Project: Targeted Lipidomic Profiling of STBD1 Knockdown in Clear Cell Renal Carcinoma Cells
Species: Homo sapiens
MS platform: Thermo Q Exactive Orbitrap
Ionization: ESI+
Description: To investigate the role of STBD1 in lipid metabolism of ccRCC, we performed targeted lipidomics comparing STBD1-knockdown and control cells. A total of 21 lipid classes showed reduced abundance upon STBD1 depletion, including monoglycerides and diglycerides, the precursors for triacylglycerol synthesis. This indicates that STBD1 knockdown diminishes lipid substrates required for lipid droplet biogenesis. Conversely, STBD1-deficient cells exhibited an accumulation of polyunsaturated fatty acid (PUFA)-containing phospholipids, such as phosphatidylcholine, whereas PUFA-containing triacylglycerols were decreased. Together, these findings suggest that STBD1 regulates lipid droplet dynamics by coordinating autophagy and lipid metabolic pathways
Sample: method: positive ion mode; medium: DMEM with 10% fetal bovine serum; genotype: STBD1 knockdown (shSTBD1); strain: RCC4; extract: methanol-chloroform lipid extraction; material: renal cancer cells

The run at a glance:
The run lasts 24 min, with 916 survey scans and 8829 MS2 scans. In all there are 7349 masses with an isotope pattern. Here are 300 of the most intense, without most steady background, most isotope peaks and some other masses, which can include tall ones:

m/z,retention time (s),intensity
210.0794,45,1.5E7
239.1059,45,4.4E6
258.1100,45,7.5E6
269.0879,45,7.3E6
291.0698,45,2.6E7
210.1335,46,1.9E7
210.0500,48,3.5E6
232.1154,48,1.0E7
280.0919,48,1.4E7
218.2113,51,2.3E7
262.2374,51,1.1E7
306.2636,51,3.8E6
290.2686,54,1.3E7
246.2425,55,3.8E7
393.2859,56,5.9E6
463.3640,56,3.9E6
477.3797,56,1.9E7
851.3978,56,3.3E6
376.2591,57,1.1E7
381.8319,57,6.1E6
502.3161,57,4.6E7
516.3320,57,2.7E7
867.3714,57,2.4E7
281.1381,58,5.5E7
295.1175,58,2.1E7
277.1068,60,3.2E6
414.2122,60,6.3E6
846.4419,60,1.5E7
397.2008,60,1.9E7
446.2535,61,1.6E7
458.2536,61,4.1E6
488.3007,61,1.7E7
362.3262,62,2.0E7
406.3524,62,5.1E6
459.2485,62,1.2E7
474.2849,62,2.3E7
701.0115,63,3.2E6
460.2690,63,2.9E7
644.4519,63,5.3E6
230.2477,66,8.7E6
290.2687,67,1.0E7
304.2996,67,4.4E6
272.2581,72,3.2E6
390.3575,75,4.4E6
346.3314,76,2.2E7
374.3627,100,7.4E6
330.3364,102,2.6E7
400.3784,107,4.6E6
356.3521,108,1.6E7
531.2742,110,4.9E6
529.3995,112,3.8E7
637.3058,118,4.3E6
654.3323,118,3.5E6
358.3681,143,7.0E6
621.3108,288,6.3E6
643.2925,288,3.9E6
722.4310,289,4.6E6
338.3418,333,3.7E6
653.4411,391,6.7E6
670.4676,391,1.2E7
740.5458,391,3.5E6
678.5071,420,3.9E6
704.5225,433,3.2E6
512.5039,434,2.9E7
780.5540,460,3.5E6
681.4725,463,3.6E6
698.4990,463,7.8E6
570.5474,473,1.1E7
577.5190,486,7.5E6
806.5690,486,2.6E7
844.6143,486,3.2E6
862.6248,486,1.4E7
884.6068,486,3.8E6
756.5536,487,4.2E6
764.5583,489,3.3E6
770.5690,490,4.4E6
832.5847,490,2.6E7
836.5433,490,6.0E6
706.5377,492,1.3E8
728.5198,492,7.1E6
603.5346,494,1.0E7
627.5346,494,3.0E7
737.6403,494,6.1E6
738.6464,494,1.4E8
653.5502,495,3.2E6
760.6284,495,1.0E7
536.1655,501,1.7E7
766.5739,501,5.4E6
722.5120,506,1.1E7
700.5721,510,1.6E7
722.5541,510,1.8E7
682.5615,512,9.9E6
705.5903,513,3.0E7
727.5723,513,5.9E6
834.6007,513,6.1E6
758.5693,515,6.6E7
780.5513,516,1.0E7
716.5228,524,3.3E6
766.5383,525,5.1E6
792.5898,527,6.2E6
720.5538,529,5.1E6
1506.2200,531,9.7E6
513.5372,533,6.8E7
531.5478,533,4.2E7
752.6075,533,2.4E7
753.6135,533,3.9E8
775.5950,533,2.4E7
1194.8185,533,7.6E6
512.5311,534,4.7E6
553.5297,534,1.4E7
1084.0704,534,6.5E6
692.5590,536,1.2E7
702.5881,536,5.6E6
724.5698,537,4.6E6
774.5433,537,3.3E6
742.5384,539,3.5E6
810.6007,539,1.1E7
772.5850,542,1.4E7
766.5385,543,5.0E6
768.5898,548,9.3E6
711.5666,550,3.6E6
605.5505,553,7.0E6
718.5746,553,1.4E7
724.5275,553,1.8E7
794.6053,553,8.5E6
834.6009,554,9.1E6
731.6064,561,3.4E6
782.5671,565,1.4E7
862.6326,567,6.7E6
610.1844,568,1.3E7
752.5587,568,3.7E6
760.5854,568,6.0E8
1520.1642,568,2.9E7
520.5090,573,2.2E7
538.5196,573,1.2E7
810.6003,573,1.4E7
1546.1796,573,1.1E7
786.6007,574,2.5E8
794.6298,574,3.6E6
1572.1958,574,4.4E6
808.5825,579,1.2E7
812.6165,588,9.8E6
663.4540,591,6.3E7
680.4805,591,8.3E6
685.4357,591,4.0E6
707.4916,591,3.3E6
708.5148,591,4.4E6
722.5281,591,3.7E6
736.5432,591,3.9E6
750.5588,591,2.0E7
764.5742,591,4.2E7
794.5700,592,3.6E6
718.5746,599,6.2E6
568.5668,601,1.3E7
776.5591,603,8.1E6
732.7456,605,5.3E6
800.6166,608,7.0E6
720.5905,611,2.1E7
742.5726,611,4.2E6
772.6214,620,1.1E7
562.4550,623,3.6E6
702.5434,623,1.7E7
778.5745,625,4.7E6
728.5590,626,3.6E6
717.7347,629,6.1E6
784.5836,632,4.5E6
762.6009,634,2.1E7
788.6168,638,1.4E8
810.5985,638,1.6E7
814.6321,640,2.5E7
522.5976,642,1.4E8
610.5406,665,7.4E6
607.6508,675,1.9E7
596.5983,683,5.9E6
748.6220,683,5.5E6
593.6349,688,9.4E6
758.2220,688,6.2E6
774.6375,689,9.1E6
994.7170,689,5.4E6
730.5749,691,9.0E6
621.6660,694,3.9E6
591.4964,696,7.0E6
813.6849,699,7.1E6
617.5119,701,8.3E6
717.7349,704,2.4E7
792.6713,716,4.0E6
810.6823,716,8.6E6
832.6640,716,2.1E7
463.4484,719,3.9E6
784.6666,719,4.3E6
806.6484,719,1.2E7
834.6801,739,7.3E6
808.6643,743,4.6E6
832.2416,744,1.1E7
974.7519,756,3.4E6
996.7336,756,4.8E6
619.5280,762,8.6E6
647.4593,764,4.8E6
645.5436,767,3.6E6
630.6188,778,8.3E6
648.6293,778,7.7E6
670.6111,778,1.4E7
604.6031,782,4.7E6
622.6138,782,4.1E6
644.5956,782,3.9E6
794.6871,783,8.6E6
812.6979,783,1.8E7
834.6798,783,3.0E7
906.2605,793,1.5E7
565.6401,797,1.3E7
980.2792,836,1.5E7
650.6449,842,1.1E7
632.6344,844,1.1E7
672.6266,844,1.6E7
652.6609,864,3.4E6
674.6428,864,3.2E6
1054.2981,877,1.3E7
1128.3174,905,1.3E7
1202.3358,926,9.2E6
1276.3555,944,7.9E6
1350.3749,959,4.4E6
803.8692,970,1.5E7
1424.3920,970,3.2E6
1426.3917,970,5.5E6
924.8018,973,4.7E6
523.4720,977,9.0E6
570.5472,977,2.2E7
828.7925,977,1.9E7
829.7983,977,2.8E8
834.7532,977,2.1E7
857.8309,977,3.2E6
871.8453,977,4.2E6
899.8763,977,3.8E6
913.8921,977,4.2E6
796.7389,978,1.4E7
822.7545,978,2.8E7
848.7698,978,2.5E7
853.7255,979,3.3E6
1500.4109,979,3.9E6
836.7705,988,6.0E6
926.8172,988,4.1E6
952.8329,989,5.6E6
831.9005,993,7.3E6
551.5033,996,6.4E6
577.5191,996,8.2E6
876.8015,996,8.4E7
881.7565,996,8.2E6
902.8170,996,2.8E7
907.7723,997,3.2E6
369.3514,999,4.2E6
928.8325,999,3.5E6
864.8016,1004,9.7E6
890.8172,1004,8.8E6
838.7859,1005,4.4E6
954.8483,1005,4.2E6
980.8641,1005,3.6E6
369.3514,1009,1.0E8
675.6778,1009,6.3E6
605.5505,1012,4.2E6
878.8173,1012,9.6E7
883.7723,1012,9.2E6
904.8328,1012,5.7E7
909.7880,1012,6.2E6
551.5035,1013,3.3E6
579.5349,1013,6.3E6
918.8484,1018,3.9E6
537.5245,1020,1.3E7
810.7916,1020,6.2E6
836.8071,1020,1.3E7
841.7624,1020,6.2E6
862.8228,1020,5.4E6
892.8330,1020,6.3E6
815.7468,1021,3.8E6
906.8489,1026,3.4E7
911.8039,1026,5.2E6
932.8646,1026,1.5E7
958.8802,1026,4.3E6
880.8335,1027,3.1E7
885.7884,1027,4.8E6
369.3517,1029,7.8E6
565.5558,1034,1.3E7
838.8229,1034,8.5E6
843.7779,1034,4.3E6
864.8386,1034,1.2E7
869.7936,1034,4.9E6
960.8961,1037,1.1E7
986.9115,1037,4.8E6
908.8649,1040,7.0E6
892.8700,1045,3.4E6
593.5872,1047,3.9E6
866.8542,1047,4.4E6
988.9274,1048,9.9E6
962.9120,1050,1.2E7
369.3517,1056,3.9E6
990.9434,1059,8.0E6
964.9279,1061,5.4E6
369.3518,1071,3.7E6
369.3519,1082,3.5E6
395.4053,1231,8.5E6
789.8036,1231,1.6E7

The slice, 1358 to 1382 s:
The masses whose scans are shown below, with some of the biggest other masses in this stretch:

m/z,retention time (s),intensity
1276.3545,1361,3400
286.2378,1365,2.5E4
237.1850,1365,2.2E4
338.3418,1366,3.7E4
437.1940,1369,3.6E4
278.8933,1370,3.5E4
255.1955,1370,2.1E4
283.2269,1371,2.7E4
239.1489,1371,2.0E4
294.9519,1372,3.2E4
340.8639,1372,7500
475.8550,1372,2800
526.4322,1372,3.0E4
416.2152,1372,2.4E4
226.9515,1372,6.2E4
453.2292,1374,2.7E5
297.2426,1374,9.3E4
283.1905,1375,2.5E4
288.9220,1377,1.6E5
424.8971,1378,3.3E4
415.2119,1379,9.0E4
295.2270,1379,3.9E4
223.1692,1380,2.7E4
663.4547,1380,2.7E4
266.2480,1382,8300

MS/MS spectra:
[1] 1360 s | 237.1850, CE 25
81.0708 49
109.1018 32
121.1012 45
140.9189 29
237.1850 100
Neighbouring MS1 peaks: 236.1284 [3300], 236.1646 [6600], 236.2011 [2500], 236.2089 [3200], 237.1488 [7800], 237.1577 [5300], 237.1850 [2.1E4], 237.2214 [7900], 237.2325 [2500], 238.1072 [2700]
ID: Ion formula C15H25O2+; adduct and structure open. Estimated probability 0.99.
Candidates for C15H24O2 [M+H]+, with the chance of each: CC1=CCCC2(C)C(OC=O)C(C)CCC12C, p=0.24; CC1COC2(O)CCC3=CCCC(C)C3(C)C12, p=0.05; CC1(C)CCCC2(C)C1=CCC1C(O)OCC12, p=0.05; not listed, p=0.66
Peak formulas, by exact mass: 237.1850 C15H25O2+ precursor; 121.1012 C9H13+ (C6H12O2 lost); 109.1018 C8H13+ (C7H12O2 lost); 81.0708 C6H9+ (C9H16O2 lost)

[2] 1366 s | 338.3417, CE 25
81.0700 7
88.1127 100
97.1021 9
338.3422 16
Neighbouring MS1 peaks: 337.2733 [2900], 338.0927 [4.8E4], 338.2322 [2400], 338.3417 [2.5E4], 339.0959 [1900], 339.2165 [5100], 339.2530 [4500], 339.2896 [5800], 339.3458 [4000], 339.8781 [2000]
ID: Ion formula C22H44NO+; adduct and structure open. Estimated probability 0.98.
Candidates for C22H43NO [M+H]+, with the chance of each: amylamine-C17:1, CCCCCCC=CCCCCCCCCC(=O)NCCCCC, p=0.07; N-pentylheptadec-9-enamide, CCCCCCCC=CCCCCCCCC(=O)NCCCCC, p=0.03; not listed, p=0.90
Peak formulas, by exact mass: 338.3422 C22H44NO+ precursor; 97.1021 C7H13+; 88.1127 C5H14N+; 81.0700 C6H9+

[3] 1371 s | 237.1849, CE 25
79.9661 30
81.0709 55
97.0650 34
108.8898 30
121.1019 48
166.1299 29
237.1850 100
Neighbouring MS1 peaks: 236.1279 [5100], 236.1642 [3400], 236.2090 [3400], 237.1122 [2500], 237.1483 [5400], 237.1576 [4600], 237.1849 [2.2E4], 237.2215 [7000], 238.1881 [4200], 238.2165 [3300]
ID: Ion formula C15H25O2+; adduct and structure open. Estimated probability 0.97.
Peak formulas, by exact mass: 237.1850 C15H25O2+ precursor; 121.1019 C9H13+ (C6H12O2 lost); 97.0650 C6H9O+ (C9H16O lost); 81.0709 C6H9+ (C9H16O2 lost)

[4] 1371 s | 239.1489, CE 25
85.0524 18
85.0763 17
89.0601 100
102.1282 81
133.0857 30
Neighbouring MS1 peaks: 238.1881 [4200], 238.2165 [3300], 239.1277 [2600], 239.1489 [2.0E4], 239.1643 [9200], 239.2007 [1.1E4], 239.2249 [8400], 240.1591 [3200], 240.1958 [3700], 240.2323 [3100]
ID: Best ion formula, uncertain: C10H23O6+. Possibly formed in the source. Estimated probability 0.87. The spectrum may be mixed.
Peak formulas, by exact mass: 133.0857 C6H13O3+ (C4H10O3 lost); 89.0601 C4H9O2+ (C6H14O4 lost)

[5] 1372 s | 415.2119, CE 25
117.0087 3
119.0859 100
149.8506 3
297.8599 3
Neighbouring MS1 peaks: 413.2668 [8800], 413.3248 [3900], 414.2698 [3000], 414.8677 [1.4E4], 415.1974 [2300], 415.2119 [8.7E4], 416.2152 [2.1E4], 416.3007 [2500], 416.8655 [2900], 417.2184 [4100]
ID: Best ion formula, uncertain: C24H31O6+. Estimated probability 0.59.
Candidates for C24H30O6 [M+H]+, with the chance of each: Dimethyldibenzylidene sorbitol, Cc1ccc(C2OC3COC(c4ccc(C)c(C)c4)OC3C(C(O)CO)O2)cc1C, p=0.26; CCc1ccc(C2OC3COC(c4ccc(CC)cc4)OC3C(C(O)CO)O2)cc1, p=0.04; not listed, p=0.70
Peak formulas, by exact mass: 119.0859 C9H11+

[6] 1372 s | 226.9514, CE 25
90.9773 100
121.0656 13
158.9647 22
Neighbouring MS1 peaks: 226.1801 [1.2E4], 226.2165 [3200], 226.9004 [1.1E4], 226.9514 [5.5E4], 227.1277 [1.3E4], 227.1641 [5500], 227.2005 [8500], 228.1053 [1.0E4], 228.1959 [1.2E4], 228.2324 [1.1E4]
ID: Reads as salt cluster ion. Estimated probability 0.97.

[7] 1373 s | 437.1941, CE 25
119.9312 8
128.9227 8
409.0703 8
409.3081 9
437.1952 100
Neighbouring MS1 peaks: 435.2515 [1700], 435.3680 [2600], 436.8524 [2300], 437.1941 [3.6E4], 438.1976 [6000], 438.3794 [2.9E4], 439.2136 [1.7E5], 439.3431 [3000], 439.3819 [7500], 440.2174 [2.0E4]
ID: Best ion formula, uncertain: C24H30NaO6+. Another ion of the same compound would help confirm this.

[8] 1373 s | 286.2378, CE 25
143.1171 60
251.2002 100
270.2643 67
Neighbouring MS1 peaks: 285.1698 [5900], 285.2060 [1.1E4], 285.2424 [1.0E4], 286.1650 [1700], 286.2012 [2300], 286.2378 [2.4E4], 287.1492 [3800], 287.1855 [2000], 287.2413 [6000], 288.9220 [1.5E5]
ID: Ion formula C16H32NO3+; adduct and structure open. This scan alone may not settle the call.

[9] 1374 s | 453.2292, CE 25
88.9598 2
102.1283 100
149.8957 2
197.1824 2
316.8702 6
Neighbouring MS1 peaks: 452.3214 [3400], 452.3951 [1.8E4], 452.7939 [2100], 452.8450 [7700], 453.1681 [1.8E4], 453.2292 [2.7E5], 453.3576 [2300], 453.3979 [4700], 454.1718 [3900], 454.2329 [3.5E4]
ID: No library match. No confident formula. Low-mass fragments fit 102.1283 C6H16N+.

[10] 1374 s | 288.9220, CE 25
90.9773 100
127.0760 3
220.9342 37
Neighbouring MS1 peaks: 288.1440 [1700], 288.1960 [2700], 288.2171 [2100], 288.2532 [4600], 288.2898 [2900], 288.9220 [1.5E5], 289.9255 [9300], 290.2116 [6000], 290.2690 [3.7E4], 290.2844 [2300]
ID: Reads as inorganic or metal-containing ion. This scan alone may not settle the call. Estimated probability 0.78.

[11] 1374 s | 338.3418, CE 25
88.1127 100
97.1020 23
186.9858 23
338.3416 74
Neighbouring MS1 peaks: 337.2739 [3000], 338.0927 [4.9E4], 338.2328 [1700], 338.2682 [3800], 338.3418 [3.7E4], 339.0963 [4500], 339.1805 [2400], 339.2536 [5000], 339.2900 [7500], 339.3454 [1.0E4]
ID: Ion formula C22H44NO+; adduct and structure open. Estimated probability 0.91.
Candidates for C22H43NO [M+H]+, with the chance of each: N-pentylheptadec-9-enamide, CCCCCCCC=CCCCCCCCC(=O)NCCCCC, p=0.27; N,N-dipentyldodec-2-enamide, CCCCCCCCCC=CC(=O)N(CCCCC)CCCCC, p=0.03; not listed, p=0.70
Peak formulas, by exact mass: 338.3416 C22H44NO+ precursor; 97.1020 C7H13+; 88.1127 C5H14N+

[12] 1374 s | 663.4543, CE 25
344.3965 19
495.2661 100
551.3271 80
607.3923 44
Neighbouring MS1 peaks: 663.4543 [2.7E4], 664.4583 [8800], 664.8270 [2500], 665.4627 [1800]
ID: [M+H]+ of C42H63O4P, probably Tris(2,4-di-tert-butylphenyl)phosphate, CC(C)(C)c1ccc(OP(=O)(Oc2ccc(C(C)(C)C)cc2C(C)(C)C)Oc2ccc(C(C)(C)C)cc2C(C)(C)C)c(C(C)(C)C)c1.

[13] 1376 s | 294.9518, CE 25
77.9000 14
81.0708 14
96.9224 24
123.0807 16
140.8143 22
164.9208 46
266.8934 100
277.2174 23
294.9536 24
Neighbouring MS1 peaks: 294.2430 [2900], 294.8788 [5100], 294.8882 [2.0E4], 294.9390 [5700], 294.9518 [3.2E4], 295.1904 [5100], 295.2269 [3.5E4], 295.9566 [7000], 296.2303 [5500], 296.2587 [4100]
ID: Reads as inorganic or metal-containing ion. Estimated probability 0.80. The spectrum may be mixed.

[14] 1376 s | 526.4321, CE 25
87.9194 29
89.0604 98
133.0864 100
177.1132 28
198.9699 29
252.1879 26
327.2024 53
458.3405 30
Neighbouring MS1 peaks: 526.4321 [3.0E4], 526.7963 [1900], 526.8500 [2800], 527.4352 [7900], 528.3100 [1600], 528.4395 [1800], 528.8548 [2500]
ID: Ion C27H60NO8+, likely [M+NH4]+ of C27H56O8; structure open. Estimated probability 0.94. Class: Organooxygen compounds.
Candidates for C27H56O8 [M+NH4]+, with the chance of each: CCCCCCCCCCCCCOCCOCCOCCOCCOCCOCCOCCO, p=0.19; CCCCCCCCCCCC(C)OCCOCCOCCOCCOCCOCCOCCO (in silico), p=0.10; not listed, p=0.71
Peak formulas, by exact mass: 327.2024 C14H31O8+ (C13H29N lost); 252.1879 C19H24+•

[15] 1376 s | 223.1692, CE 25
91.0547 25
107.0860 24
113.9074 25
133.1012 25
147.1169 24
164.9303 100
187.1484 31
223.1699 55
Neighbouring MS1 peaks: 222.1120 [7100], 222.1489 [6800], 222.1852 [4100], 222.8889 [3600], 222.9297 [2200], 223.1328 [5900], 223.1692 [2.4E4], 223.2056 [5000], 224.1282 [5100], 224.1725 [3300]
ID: Best ion formula, uncertain: C14H23O2+. Estimated probability 0.71.
Candidates for C14H22O2 [M+H]+, with the chance of each: CC1(O)CCC2C(=O)CCC3C(C21)C3(C)C, p=0.11; CC1(O)CCC2CCC(=O)C3C(C21)C3(C)C, p=0.06; CC(=O)CC1(C)CC2CC1C1CC(O)CC21, p=0.05; not listed, p=0.78
Peak formulas, by exact mass: 223.1699 C14H23O2+ precursor; 187.1484 C14H19+ (2 H2O lost); 147.1169 C11H15+ (C3H8O2 lost); 133.1012 C10H13+ (C4H10O2 lost); 107.0860 C8H11+ (C6H12O2 lost); 91.0547 C7H7+ (C7H16O2 lost)

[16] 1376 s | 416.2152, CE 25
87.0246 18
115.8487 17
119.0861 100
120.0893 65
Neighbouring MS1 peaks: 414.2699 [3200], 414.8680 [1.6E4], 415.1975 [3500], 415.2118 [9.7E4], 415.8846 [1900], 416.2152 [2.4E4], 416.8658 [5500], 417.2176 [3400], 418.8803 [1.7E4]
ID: Best ion formula, uncertain: C24H31O6+. What was isolated is the M+1 isotope of that ion. Estimated probability 0.90.

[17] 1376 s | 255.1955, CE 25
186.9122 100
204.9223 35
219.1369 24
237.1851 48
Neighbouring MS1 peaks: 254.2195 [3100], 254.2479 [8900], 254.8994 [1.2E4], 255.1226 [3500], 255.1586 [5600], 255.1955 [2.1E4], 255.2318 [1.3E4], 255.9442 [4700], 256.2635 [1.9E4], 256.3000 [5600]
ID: Best ion formula, uncertain: C15H27O3+. Some main peaks are unassigned, so the spectrum may be mixed. The spectrum may be mixed.

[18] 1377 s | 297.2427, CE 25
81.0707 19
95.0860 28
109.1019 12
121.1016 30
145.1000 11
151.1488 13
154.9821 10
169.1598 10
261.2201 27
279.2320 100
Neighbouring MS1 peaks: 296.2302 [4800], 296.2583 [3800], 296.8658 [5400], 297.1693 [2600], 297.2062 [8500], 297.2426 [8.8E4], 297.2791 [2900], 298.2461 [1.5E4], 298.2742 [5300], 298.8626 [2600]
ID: Ion formula C18H33O3+; adduct and structure open.

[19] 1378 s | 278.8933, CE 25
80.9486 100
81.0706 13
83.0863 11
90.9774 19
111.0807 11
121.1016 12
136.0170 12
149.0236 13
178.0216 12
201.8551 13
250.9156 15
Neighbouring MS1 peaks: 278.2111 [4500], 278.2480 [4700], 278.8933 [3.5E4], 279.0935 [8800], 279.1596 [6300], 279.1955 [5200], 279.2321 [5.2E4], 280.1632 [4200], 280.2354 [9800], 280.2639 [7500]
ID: Reads as inorganic or metal-containing ion. Estimated probability 0.80. The spectrum may be mixed.

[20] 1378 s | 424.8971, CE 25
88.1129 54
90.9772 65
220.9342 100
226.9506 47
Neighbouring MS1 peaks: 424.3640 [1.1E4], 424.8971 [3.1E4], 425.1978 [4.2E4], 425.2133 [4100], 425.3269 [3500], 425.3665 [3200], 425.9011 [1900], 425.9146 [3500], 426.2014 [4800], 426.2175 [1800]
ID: Reads as inorganic or metal-containing ion. Estimated probability 0.65. The spectrum may be mixed.

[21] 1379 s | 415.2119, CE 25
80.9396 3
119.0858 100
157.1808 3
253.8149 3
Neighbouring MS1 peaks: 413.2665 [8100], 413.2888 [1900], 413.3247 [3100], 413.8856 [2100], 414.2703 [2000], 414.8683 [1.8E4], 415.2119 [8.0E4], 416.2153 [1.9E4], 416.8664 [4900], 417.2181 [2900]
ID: Ion formula C24H31O6+; adduct and structure open. Estimated probability 0.92.
Peak formulas, by exact mass: 119.0858 C9H11+

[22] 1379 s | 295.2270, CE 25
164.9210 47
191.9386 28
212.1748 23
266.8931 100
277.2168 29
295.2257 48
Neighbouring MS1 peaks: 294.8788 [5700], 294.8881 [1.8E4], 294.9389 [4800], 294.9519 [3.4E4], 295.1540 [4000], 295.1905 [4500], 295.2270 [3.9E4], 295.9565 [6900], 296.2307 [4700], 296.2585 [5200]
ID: Best ion formula, uncertain: C18H31O3+. Some main peaks are unassigned, so the spectrum may be mixed. The spectrum may be mixed.

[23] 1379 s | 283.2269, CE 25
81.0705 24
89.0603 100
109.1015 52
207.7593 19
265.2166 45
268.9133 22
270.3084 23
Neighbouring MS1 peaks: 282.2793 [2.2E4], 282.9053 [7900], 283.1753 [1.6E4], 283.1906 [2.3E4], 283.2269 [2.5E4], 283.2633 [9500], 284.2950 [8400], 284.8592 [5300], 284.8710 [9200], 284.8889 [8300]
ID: Best ion formula, uncertain: C17H31O3+. Estimated probability 0.84. The spectrum may be mixed.
Peak formulas, by exact mass: 265.2166 C17H29O2+ (H2O lost); 109.1015 C8H13+ (C9H18O3 lost); 81.0705 C6H9+

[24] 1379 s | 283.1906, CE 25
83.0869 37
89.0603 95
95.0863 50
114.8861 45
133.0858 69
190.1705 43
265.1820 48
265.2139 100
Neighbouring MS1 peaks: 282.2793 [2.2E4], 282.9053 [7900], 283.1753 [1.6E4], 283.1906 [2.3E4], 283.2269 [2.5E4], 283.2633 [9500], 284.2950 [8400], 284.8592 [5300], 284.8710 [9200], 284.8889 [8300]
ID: Best ion formula, uncertain: C16H27O4+. This scan alone may not settle the call. Estimated probability 0.79. The spectrum may be mixed.
Peak formulas, by exact mass: 265.1820 C16H25O3+ (H2O lost); 95.0863 C7H11+ (C9H16O4 lost); 83.0869 C6H11+

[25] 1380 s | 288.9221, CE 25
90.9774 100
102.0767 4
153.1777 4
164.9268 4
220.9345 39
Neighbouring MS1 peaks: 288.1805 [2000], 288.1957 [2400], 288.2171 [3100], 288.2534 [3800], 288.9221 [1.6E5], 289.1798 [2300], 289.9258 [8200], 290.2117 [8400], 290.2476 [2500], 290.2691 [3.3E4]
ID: Reads as inorganic or metal-containing ion. Estimated probability 0.65.

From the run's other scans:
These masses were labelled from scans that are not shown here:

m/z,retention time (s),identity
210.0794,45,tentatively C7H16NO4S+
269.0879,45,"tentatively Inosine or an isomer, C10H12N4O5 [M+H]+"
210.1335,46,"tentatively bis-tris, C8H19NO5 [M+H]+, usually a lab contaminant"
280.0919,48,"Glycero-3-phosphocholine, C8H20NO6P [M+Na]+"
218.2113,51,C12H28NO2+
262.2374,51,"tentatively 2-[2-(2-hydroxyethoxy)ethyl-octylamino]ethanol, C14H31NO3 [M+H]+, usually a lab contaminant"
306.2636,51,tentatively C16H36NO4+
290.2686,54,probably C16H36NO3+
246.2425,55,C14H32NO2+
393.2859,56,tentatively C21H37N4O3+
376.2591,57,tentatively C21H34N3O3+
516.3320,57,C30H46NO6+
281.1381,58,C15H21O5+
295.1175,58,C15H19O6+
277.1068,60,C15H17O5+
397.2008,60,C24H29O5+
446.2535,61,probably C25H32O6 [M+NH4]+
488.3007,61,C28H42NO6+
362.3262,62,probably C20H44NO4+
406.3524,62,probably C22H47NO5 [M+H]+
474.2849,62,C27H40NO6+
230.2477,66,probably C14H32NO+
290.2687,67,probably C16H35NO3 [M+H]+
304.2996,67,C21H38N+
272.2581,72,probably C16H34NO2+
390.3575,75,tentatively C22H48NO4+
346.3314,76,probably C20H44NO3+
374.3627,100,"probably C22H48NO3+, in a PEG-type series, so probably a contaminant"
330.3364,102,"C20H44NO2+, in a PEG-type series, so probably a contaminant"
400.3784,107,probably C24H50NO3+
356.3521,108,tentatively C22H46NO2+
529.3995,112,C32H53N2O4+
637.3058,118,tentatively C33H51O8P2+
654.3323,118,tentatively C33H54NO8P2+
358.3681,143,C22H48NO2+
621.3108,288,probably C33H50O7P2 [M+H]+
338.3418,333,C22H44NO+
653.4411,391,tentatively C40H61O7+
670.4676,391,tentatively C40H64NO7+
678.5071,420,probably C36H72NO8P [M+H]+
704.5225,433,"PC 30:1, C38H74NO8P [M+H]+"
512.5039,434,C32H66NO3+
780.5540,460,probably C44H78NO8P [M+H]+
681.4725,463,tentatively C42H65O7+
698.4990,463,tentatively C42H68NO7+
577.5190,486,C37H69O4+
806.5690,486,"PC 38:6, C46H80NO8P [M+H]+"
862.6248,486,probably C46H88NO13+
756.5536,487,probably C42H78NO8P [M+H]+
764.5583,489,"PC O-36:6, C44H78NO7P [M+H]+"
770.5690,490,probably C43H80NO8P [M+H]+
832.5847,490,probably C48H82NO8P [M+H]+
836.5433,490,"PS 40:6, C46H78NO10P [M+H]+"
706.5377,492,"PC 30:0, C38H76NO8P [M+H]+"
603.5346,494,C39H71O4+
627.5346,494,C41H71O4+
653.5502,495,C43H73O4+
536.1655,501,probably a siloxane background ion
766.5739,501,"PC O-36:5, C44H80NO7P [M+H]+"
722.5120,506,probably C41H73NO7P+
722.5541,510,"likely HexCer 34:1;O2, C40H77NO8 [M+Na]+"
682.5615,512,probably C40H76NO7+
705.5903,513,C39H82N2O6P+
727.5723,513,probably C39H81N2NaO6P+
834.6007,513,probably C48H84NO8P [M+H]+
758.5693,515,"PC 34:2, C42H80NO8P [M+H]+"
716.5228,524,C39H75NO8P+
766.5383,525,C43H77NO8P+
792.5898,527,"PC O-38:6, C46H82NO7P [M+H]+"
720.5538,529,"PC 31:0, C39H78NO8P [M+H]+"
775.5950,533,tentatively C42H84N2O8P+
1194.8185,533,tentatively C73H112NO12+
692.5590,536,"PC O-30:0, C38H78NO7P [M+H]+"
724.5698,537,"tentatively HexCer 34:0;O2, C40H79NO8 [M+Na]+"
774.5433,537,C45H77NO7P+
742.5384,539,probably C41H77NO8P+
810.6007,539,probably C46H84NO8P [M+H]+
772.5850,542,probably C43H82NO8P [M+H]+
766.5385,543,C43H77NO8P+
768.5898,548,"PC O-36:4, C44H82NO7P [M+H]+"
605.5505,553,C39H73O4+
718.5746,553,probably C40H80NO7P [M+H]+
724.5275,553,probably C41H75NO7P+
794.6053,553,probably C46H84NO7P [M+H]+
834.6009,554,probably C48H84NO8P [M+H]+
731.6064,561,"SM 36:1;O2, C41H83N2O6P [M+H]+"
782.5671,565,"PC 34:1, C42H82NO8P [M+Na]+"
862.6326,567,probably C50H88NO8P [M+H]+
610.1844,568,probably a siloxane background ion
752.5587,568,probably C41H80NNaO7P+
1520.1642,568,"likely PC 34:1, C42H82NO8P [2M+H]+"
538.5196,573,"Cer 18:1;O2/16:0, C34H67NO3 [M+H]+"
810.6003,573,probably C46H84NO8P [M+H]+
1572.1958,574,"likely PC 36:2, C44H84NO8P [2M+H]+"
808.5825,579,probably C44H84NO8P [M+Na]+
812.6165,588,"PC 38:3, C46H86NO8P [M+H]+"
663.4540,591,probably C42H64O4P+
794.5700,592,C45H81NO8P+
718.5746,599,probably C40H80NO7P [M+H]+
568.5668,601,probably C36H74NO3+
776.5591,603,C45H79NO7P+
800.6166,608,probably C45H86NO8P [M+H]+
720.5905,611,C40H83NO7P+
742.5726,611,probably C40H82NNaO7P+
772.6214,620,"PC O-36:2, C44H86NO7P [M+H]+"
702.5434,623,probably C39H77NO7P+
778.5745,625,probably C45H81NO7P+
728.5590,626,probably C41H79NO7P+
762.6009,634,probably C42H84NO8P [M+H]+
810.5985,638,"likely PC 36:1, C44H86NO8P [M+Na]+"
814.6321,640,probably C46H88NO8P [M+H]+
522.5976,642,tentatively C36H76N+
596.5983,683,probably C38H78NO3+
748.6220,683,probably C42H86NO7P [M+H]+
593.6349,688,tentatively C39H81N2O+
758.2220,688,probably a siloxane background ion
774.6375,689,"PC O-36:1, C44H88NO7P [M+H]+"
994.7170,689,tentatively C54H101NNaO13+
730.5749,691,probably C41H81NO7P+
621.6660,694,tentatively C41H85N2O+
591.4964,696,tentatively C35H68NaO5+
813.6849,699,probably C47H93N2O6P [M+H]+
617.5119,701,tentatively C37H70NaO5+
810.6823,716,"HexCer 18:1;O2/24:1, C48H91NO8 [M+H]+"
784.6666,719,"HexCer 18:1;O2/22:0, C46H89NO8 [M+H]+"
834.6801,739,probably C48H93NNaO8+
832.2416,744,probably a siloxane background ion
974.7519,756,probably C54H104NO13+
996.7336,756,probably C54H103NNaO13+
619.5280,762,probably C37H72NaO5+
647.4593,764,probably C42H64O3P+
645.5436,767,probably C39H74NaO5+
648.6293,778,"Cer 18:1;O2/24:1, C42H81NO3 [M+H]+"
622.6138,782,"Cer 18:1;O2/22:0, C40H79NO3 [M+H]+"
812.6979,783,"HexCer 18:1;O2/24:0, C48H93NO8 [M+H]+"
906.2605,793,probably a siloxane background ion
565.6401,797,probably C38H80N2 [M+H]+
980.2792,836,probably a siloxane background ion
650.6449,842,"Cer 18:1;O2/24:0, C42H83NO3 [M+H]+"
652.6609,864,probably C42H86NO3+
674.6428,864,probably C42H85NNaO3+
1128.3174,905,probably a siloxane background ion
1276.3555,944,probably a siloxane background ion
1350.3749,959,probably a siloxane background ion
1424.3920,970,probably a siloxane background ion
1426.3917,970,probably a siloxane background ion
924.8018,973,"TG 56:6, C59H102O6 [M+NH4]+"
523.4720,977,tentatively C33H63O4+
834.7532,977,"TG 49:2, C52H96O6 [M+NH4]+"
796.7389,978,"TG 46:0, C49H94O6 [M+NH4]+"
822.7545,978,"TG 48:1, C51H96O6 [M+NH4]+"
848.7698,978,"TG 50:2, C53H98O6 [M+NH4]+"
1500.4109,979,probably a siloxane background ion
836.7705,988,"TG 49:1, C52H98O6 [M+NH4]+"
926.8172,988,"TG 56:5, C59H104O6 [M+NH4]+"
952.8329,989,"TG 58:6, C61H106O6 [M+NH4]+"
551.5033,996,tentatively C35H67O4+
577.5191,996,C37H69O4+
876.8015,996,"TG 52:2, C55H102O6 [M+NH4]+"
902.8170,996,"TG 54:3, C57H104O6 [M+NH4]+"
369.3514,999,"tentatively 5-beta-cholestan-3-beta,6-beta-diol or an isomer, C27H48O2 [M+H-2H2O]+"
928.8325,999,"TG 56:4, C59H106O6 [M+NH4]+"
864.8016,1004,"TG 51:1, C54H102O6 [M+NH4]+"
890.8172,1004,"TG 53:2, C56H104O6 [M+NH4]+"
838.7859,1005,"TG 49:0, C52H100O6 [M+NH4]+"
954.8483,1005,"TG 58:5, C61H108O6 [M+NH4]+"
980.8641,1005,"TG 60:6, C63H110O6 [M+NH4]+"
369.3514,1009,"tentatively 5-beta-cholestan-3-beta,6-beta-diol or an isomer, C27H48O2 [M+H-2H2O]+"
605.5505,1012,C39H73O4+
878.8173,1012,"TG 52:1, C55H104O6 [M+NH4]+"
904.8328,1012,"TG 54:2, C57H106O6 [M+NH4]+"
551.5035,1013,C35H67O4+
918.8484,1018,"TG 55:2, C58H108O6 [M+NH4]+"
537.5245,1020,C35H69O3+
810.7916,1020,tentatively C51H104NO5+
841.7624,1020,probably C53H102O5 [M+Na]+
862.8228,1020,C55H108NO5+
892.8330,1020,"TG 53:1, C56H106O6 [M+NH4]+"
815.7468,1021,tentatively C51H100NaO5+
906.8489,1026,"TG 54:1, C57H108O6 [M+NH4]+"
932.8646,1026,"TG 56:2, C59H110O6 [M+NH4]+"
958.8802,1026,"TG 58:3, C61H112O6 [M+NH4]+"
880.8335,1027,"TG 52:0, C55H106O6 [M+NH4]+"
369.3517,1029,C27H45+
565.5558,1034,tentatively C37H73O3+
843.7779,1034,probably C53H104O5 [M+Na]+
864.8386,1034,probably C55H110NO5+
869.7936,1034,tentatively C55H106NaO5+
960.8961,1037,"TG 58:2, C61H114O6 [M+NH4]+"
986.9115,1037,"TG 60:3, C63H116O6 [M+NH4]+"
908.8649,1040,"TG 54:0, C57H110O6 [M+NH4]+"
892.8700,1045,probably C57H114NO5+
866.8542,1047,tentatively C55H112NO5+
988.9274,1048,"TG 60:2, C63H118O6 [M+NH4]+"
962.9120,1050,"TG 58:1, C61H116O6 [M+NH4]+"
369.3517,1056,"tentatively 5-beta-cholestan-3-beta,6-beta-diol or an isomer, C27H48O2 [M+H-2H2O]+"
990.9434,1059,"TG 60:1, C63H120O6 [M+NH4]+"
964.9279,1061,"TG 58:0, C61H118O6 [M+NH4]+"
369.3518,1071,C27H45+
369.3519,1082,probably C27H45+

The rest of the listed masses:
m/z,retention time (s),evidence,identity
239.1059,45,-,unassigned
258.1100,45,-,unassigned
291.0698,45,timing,probably [M+Na]+ of the molecule that gives 269.0879 (tentatively Inosine or an isomer)
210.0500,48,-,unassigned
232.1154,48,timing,"probably [M+Na]+ of the molecule that gives 210.1335 (tentatively bis-tris), usually a lab contaminant"
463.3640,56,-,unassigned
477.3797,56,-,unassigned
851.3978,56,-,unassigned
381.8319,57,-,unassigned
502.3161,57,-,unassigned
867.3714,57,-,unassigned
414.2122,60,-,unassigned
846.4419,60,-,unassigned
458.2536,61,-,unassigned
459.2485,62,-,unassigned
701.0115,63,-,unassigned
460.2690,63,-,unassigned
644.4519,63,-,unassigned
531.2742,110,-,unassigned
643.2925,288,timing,probably [M+Na]+ of the molecule that gives 621.3108 (C33H50O7P2)
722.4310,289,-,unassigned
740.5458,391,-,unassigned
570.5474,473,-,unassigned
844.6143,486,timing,probably [M+H-H2O]+ of the molecule that gives 862.6248 (C46H87NO13)
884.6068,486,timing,probably [M+Na]+ of the molecule that gives 862.6248 (C46H87NO13)
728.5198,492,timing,probably [M+Na]+ of the molecule that gives 706.5377 (PC 30:0)
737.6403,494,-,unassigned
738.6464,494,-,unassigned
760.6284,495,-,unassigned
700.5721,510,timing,probably [M+H]+ of the molecule that gives 722.5541 (likely HexCer 34:1;O2)
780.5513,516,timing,probably [M+Na]+ of the molecule that gives 758.5693 (PC 34:2)
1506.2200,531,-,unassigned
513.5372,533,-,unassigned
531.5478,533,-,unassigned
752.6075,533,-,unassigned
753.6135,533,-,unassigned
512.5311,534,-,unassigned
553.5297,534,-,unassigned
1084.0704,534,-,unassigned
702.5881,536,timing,probably [M+H]+ of the molecule that gives 724.5698 (tentatively HexCer 34:0;O2)
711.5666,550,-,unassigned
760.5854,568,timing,probably [M+H]+ of the molecule that gives 782.5671 (PC 34:1)
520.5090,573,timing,probably [M+H-H2O]+ of the molecule that gives 538.5196 (Cer 18:1;O2/16:0)
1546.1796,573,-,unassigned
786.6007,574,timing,probably [M+H]+ of the molecule that gives 1572.1958 (likely PC 36:2)
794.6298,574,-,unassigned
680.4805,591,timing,probably [M+NH4]+ of the molecule that gives 663.4540 (C42H63O4P)
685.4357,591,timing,probably [M+Na]+ of the molecule that gives 663.4540 (C42H63O4P)
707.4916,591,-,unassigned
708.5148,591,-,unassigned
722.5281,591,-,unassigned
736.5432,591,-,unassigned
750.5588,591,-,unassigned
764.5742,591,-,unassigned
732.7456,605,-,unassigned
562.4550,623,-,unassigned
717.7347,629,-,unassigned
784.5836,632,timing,probably [M+Na]+ of the molecule that gives 762.6009 (C42H84NO8P)
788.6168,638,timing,probably [M+H]+ of the molecule that gives 810.5985 (likely PC 36:1)
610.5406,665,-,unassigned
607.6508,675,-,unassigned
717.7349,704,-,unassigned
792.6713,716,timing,probably [M+H-H2O]+ of the molecule that gives 810.6823 (HexCer 18:1;O2/24:1)
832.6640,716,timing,probably [M+Na]+ of the molecule that gives 810.6823 (HexCer 18:1;O2/24:1)
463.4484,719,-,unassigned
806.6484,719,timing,probably [M+Na]+ of the molecule that gives 784.6666 (HexCer 18:1;O2/22:0)
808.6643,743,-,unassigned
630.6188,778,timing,probably [M+H-H2O]+ of the molecule that gives 648.6293 (Cer 18:1;O2/24:1)
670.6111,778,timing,probably [M+Na]+ of the molecule that gives 648.6293 (Cer 18:1;O2/24:1)
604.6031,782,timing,probably [M+H-H2O]+ of the molecule that gives 622.6138 (Cer 18:1;O2/22:0)
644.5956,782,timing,probably [M+Na]+ of the molecule that gives 622.6138 (Cer 18:1;O2/22:0)
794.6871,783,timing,probably [M+H-H2O]+ of the molecule that gives 812.6979 (HexCer 18:1;O2/24:0)
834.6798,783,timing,probably [M+Na]+ of the molecule that gives 812.6979 (HexCer 18:1;O2/24:0)
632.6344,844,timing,probably [M+H-H2O]+ of the molecule that gives 650.6449 (Cer 18:1;O2/24:0)
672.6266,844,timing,probably [M+Na]+ of the molecule that gives 650.6449 (Cer 18:1;O2/24:0)
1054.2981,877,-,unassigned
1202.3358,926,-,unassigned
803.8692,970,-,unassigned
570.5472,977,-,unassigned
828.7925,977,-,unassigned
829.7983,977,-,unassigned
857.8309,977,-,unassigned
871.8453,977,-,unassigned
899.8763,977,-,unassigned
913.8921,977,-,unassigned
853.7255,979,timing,probably [M+Na]+ of the molecule that gives 848.7698 (TG 50:2)
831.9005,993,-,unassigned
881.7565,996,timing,probably [M+Na]+ of the molecule that gives 876.8015 (TG 52:2)
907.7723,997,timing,probably [M+Na]+ of the molecule that gives 902.8170 (TG 54:3)
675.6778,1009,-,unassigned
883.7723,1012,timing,probably [M+Na]+ of the molecule that gives 878.8173 (TG 52:1)
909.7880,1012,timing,probably [M+Na]+ of the molecule that gives 904.8328 (TG 54:2)
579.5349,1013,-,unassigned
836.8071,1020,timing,probably [M+NH4]+ of the molecule that gives 841.7624 (C53H102O5)
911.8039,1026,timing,probably [M+Na]+ of the molecule that gives 906.8489 (TG 54:1)
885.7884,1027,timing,probably [M+Na]+ of the molecule that gives 880.8335 (TG 52:0)
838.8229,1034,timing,probably [M+NH4]+ of the molecule that gives 843.7779 (C53H104O5)
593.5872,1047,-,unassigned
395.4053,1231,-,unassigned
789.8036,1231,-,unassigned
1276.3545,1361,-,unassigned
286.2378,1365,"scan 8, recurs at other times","probably C16H32NO3+ (perhaps background, or a peak's tail)"
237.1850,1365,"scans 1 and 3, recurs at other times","C15H25O2+ (perhaps background, or a peak's tail)"
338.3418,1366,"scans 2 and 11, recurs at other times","C22H44NO+ (perhaps background, or a peak's tail)"
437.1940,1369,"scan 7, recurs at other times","tentatively C24H30NaO6+ (perhaps background, or a peak's tail)"
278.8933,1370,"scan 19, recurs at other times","probably an inorganic or metal-containing ion (perhaps background, or a peak's tail)"
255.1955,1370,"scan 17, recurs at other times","tentatively C15H27O3+ (the spectrum may be mixed) (perhaps background, or a peak's tail)"
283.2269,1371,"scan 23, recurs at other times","tentatively C17H31O3+ (the spectrum may be mixed) (perhaps background, or a peak's tail)"
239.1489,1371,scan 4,tentatively C10H23O6+ (the spectrum may be mixed)
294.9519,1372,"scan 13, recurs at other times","probably an inorganic or metal-containing ion (perhaps background, or a peak's tail)"
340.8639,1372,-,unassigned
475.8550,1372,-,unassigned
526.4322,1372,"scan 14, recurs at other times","probably C27H56O8 [M+NH4]+ (perhaps background, or a peak's tail)"
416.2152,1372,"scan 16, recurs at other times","perhaps an isotope peak of C24H31O6+ (perhaps background, or a peak's tail)"
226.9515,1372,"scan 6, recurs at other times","probably a salt cluster ion (perhaps background, or a peak's tail)"
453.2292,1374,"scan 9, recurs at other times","unassigned (perhaps background, or a peak's tail)"
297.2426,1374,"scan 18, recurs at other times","probably C18H33O3+ (perhaps background, or a peak's tail)"
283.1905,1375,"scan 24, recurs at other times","tentatively C16H27O4+ (the spectrum may be mixed) (perhaps background, or a peak's tail)"
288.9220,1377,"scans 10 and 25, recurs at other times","probably an inorganic or metal-containing ion (perhaps background, or a peak's tail)"
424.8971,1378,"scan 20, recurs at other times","probably an inorganic or metal-containing ion (perhaps background, or a peak's tail)"
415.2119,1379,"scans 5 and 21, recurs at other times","tentatively C24H31O6+ (perhaps background, or a peak's tail)"
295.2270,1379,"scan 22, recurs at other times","tentatively C18H31O3+ (the spectrum may be mixed) (perhaps background, or a peak's tail)"
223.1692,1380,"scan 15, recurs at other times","tentatively C14H23O2+ (perhaps background, or a peak's tail)"
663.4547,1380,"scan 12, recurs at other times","likely Tris(2,4-di-tert-butylphenyl)phosphate, C42H63O4P [M+H]+, usually a lab contaminant (perhaps background, or a peak's tail)"
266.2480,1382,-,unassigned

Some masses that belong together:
- At 45 s, 2 masses probably come from one molecule, tentatively Inosine or an isomer (C10H12N4O5): 269.0879 [M+H]+ and 291.0698 [M+Na]+.
- At 46 s, 2 masses probably come from one molecule, tentatively bis-tris (C8H19NO5), usually a lab contaminant: 210.1335 [M+H]+ and 232.1154 [M+Na]+.
- At 288 s, 2 masses probably come from one molecule, C33H50O7P2: 621.3108 [M+H]+ and 643.2925 [M+Na]+.
- At 486 s, 3 masses probably come from one molecule, C46H87NO13: 862.6248 [M+H]+, 884.6068 [M+Na]+ and 844.6143 [M+H-H2O]+.
- At 492 s, 2 masses probably come from one molecule, PC 30:0 (C38H76NO8P): 706.5377 [M+H]+ and 728.5198 [M+Na]+.
- At 510 s, 2 masses probably come from one molecule, likely HexCer 34:1;O2 (C40H77NO8): 722.5541 [M+Na]+ and 700.5721 [M+H]+.
- At 515 s, 2 masses probably come from one molecule, PC 34:2 (C42H80NO8P): 758.5693 [M+H]+ and 780.5513 [M+Na]+.
- At 537 s, 2 masses probably come from one molecule, tentatively HexCer 34:0;O2 (C40H79NO8): 724.5698 [M+Na]+ and 702.5881 [M+H]+.
- At 565 s, 2 masses probably come from one molecule, PC 34:1 (C42H82NO8P): 782.5671 [M+Na]+ and 760.5854 [M+H]+.
- At 573 s, 2 masses probably come from one molecule, Cer 18:1;O2/16:0 (C34H67NO3): 538.5196 [M+H]+ and 520.5090 [M+H-H2O]+.
- At 574 s, 2 masses probably come from one molecule, likely PC 36:2 (C44H84NO8P): 1572.1958 [2M+H]+ and 786.6007 [M+H]+.
- At 591 s, 3 masses probably come from one molecule, C42H63O4P: 663.4540 [M+H]+, 685.4357 [M+Na]+ and 680.4805 [M+NH4]+.
- At 634 s, 2 masses probably come from one molecule, C42H84NO8P: 762.6009 [M+H]+ and 784.5836 [M+Na]+.
- At 638 s, 2 masses probably come from one molecule, likely PC 36:1 (C44H86NO8P): 810.5985 [M+Na]+ and 788.6168 [M+H]+.
- At 716 s, 3 masses probably come from one molecule, HexCer 18:1;O2/24:1 (C48H91NO8): 810.6823 [M+H]+, 832.6640 [M+Na]+ and 792.6713 [M+H-H2O]+.
- At 719 s, 2 masses probably come from one molecule, HexCer 18:1;O2/22:0 (C46H89NO8): 784.6666 [M+H]+ and 806.6484 [M+Na]+.
- At 778 s, 3 masses probably come from one molecule, Cer 18:1;O2/24:1 (C42H81NO3): 648.6293 [M+H]+, 670.6111 [M+Na]+ and 630.6188 [M+H-H2O]+.
- At 782 s, 3 masses probably come from one molecule, Cer 18:1;O2/22:0 (C40H79NO3): 622.6138 [M+H]+, 644.5956 [M+Na]+ and 604.6031 [M+H-H2O]+.
- At 783 s, 3 masses probably come from one molecule, HexCer 18:1;O2/24:0 (C48H93NO8): 812.6979 [M+H]+, 834.6798 [M+Na]+ and 794.6871 [M+H-H2O]+.
- At 842 s, 3 masses probably come from one molecule, Cer 18:1;O2/24:0 (C42H83NO3): 650.6449 [M+H]+, 672.6266 [M+Na]+ and 632.6344 [M+H-H2O]+.
- At 978 s, 2 masses probably come from one molecule, TG 50:2 (C53H98O6): 848.7698 [M+NH4]+ and 853.7255 [M+Na]+.
- At 996 s, 2 masses probably come from one molecule, TG 52:2 (C55H102O6): 876.8015 [M+NH4]+ and 881.7565 [M+Na]+.
- At 996 s, 2 masses probably come from one molecule, TG 54:3 (C57H104O6): 902.8170 [M+NH4]+ and 907.7723 [M+Na]+.
- At 1012 s, 2 masses probably come from one molecule, TG 52:1 (C55H104O6): 878.8173 [M+NH4]+ and 883.7723 [M+Na]+.
- At 1012 s, 2 masses probably come from one molecule, TG 54:2 (C57H106O6): 904.8328 [M+NH4]+ and 909.7880 [M+Na]+.
- At 1020 s, 2 masses probably come from one molecule, C53H102O5: 841.7624 [M+Na]+ and 836.8071 [M+NH4]+.
- At 1026 s, 2 masses probably come from one molecule, TG 54:1 (C57H108O6): 906.8489 [M+NH4]+ and 911.8039 [M+Na]+.
- At 1027 s, 2 masses probably come from one molecule, TG 52:0 (C55H106O6): 880.8335 [M+NH4]+ and 885.7884 [M+Na]+.
- At 1034 s, 2 masses probably come from one molecule, C53H104O5: 843.7779 [M+Na]+ and 838.8229 [M+NH4]+.